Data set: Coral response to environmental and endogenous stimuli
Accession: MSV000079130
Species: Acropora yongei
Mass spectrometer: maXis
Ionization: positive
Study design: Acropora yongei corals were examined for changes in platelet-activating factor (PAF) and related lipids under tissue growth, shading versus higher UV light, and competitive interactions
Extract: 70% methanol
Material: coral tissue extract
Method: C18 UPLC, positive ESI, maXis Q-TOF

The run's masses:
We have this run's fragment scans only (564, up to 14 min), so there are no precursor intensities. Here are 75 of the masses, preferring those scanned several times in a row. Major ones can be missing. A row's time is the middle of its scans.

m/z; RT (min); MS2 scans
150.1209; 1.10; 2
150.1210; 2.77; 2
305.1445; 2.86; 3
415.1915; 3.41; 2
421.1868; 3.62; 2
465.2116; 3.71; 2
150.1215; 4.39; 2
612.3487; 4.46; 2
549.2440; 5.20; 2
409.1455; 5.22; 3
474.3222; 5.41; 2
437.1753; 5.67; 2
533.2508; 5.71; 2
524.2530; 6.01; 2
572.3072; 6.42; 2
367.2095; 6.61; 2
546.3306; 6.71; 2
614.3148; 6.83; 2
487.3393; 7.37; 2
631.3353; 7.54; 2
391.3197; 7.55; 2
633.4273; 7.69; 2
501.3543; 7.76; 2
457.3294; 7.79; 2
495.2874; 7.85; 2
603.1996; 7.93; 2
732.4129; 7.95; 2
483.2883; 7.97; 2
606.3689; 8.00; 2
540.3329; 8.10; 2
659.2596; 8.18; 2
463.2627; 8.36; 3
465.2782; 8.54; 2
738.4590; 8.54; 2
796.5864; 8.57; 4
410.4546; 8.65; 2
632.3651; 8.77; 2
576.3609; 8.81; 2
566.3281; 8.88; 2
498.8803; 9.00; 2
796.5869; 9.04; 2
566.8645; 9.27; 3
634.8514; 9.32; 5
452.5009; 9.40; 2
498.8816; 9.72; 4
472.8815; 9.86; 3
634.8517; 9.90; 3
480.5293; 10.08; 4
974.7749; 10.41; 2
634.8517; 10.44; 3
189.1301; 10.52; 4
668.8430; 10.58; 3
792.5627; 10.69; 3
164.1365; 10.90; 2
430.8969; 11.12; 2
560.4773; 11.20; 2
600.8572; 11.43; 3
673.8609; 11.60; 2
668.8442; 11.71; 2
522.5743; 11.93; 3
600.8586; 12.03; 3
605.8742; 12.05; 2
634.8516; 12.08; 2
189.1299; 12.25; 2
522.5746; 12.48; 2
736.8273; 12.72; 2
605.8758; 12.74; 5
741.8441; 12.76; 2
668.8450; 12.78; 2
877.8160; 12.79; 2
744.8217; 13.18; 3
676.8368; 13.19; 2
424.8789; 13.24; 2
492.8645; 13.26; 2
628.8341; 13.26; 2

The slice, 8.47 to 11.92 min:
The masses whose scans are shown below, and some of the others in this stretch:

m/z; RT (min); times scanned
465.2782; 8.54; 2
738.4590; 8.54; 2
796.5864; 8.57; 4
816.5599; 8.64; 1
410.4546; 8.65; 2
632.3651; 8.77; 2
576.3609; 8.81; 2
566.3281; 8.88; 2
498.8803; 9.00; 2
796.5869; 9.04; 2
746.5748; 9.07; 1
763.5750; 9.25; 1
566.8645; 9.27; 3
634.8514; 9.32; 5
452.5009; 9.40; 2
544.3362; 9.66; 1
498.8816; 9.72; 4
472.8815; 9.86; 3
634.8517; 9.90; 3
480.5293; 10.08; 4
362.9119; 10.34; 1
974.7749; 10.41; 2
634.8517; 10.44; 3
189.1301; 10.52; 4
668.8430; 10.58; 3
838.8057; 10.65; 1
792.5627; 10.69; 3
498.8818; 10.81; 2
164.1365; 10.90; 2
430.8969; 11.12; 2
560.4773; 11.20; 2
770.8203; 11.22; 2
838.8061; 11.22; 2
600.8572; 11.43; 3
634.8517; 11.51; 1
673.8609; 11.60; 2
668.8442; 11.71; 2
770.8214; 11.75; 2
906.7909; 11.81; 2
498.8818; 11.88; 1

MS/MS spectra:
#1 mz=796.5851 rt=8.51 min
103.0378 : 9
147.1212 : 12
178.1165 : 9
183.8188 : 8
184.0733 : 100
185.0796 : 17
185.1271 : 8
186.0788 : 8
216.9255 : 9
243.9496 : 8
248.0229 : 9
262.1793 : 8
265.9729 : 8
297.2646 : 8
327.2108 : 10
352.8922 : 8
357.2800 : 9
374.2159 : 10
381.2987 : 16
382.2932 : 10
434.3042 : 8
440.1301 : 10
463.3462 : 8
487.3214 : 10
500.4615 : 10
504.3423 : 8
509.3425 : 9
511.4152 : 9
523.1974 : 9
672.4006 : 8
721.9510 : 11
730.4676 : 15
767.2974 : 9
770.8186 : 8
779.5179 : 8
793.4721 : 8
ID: Best ion formula, uncertain: C45H83NO8P+.
Peak formulas, by exact mass: m/z 103.0378 C4H7O3+ | m/z 184.0733 C5H15NO4P+ | m/z 262.1793 C16H24NO2+ | m/z 357.2800 C24H37O2+ | m/z 381.2987 C23H41O4+ | m/z 382.2932 C22H40NO4+ | m/z 463.3462 C28H47O5+ | m/z 504.3423 C26H51NO6P+

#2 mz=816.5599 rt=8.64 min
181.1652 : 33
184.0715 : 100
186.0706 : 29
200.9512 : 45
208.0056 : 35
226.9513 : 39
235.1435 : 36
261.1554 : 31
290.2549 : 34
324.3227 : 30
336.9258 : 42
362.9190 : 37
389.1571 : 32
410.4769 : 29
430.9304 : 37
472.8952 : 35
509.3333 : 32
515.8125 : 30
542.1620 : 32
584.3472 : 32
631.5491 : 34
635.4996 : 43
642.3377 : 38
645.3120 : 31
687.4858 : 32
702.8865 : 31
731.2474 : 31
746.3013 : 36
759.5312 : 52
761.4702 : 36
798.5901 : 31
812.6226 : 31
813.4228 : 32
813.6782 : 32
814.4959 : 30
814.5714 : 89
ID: Best ion formula, uncertain: C45H80NNaO8P+. Another ion of the same compound would help confirm this.

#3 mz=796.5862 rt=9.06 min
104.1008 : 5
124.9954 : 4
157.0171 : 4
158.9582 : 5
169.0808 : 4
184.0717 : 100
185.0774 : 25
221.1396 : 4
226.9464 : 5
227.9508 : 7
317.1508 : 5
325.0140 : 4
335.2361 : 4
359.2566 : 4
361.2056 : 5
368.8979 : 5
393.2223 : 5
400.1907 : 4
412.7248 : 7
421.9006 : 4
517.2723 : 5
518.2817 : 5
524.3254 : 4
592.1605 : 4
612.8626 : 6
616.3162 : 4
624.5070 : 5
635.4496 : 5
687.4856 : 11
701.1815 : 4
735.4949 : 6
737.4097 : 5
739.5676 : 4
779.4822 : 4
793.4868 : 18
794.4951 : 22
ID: Best ion formula, uncertain: C45H83NO8P+.
Peak formulas, by exact mass: m/z 184.0717 C5H15NO4P+ | m/z 359.2566 C23H35O3+ | m/z 518.2817 C25H45NO8P+ | m/z 624.5070 C37H71NO4P+ loss of C8H12O4

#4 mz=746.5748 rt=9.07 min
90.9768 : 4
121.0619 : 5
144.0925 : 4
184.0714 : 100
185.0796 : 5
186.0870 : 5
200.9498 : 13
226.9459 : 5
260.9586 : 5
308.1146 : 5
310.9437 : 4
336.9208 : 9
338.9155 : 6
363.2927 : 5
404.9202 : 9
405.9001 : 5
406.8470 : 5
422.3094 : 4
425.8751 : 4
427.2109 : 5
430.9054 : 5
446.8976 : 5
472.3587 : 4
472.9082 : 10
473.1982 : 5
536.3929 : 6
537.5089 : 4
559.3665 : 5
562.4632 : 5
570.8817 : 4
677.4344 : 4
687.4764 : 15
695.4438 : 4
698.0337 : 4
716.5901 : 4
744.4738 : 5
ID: C41H81NO8P+; most likely C41H80NO8P as [M+H]+. No structure assigned.
Peak formulas, by exact mass: m/z 184.0714 C5H15NO4P+ | m/z 185.0796 C9H13O4+ | m/z 186.0870 C5H17NO4P+

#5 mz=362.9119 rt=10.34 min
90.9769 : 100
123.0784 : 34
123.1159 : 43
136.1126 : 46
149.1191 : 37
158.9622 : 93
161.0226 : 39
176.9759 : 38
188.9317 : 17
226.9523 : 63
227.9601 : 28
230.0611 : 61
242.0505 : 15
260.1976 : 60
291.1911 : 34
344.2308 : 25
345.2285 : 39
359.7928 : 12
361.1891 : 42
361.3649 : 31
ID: Likely inorganic or metal-containing ion. This scan alone may not settle the call.

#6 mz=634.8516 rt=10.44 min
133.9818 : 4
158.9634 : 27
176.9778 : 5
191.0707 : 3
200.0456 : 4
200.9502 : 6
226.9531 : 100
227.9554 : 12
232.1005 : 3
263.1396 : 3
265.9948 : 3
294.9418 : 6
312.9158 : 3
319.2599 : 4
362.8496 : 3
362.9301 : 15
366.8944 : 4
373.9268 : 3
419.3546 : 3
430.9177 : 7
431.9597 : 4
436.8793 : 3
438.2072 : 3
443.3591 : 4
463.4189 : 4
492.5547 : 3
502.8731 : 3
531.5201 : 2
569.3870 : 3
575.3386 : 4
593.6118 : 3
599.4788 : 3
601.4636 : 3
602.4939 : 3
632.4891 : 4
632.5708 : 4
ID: Likely inorganic or metal-containing ion.

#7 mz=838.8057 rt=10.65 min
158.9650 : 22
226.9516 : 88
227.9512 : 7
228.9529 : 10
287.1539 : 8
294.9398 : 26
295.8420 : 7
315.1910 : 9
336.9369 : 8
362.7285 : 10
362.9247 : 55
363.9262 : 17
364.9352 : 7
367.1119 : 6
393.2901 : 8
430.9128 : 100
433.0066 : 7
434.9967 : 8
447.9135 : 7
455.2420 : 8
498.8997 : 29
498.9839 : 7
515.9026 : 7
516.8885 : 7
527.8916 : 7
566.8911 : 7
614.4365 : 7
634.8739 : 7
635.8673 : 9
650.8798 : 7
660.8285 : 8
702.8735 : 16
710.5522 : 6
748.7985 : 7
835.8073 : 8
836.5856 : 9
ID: Reads as salt cluster ion (C9H11N2O25Na11K+).

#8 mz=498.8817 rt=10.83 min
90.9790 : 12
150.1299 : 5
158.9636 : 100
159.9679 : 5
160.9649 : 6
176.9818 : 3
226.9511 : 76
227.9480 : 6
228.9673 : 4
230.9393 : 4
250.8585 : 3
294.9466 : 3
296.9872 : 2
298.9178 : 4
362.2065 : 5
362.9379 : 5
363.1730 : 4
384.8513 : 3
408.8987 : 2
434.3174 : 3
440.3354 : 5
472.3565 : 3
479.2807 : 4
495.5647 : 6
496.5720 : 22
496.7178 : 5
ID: Likely inorganic or metal-containing ion.

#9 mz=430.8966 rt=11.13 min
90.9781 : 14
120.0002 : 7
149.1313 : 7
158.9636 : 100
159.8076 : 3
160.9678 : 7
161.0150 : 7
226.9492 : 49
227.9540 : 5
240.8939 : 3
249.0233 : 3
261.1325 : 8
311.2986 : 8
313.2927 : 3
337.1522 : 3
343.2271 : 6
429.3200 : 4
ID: Likely inorganic or metal-containing ion.

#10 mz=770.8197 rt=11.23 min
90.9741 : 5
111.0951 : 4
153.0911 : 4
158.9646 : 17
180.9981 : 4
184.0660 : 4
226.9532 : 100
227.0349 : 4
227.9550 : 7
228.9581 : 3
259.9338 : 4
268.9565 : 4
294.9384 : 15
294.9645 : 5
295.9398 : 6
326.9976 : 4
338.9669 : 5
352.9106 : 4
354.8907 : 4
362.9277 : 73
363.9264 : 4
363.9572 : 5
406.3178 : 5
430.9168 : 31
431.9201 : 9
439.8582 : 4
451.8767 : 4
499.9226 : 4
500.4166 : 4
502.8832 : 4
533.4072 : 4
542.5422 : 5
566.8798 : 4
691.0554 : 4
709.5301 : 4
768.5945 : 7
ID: Reads as salt cluster ion (C9H11O22PNa10K+).

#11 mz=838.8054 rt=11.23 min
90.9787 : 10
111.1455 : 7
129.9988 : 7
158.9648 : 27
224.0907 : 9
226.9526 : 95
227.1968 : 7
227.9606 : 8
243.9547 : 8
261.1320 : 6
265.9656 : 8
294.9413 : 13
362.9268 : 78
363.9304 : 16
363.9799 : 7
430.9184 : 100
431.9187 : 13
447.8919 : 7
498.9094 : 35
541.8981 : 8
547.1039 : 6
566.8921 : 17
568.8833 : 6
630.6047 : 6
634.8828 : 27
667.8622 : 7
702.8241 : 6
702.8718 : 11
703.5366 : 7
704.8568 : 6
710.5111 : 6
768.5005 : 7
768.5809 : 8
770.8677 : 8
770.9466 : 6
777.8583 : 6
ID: Reads as salt cluster ion (C9H11N2O25Na11K+).

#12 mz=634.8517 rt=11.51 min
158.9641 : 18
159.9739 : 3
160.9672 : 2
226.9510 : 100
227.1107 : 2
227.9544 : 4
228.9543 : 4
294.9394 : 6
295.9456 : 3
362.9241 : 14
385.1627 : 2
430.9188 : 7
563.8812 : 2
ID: Likely inorganic or metal-containing ion.

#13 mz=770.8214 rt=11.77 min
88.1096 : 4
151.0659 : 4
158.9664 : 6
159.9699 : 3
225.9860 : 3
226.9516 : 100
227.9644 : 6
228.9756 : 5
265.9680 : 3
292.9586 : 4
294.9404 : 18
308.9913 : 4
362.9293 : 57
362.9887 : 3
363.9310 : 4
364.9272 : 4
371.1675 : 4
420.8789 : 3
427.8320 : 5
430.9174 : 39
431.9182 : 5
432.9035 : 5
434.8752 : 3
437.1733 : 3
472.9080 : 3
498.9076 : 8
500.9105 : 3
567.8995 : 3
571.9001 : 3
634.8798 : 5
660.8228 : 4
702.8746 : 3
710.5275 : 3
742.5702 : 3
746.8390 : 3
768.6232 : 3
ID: Reads as salt cluster ion (C8H13O23S2Na10+).

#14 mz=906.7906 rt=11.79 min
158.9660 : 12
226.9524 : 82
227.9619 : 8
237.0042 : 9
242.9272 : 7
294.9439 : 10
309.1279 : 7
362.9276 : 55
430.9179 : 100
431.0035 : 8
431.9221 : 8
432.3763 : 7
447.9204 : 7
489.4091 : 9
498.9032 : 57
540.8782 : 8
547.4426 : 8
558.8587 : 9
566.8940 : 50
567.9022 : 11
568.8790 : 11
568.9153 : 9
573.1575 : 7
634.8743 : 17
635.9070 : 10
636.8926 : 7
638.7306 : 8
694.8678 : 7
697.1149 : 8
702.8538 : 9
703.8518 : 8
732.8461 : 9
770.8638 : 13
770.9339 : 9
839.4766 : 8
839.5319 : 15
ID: Reads as salt cluster ion (C10H15O27S2Na12+).

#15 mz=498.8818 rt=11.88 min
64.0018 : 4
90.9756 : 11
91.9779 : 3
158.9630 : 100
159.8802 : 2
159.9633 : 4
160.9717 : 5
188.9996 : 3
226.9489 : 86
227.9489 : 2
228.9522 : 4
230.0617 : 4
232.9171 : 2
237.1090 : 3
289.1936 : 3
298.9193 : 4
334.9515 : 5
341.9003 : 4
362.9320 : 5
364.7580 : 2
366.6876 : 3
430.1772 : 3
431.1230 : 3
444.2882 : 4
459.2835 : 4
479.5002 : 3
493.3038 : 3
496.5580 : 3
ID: Likely inorganic or metal-containing ion.

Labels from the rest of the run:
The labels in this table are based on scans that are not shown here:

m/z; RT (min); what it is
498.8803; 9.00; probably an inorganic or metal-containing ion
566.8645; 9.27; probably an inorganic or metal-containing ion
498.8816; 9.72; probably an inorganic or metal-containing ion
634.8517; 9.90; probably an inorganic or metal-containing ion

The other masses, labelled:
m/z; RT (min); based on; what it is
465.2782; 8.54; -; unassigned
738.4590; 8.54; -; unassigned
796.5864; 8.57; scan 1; tentatively C45H83NO8P+
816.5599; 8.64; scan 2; tentatively C45H80NNaO8P+
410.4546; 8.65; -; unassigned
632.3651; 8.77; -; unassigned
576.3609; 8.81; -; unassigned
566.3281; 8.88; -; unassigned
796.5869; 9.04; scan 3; tentatively C45H83NO8P+
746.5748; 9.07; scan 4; probably C41H80NO8P [M+H]+
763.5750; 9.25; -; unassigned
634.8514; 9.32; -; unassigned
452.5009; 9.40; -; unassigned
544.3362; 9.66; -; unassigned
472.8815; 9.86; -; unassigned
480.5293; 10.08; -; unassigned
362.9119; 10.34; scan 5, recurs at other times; probably an inorganic or metal-containing ion (perhaps background, or a peak's tail)
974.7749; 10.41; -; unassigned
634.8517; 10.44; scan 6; probably an inorganic or metal-containing ion
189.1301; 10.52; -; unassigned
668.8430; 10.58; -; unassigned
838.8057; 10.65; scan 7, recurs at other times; probably a salt cluster ion (perhaps background, or a peak's tail)
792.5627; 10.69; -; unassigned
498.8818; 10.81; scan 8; probably an inorganic or metal-containing ion
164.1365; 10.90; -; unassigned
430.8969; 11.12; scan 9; probably an inorganic or metal-containing ion
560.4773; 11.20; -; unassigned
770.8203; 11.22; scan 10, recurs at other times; probably a salt cluster ion (perhaps background, or a peak's tail)
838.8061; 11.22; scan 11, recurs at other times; probably a salt cluster ion (perhaps background, or a peak's tail)
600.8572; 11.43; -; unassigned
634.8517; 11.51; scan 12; probably an inorganic or metal-containing ion
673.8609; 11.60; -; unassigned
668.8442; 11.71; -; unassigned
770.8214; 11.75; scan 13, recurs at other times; probably a salt cluster ion (perhaps background, or a peak's tail)
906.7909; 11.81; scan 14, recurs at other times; probably a salt cluster ion (perhaps background, or a peak's tail)
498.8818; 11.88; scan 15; probably an inorganic or metal-containing ion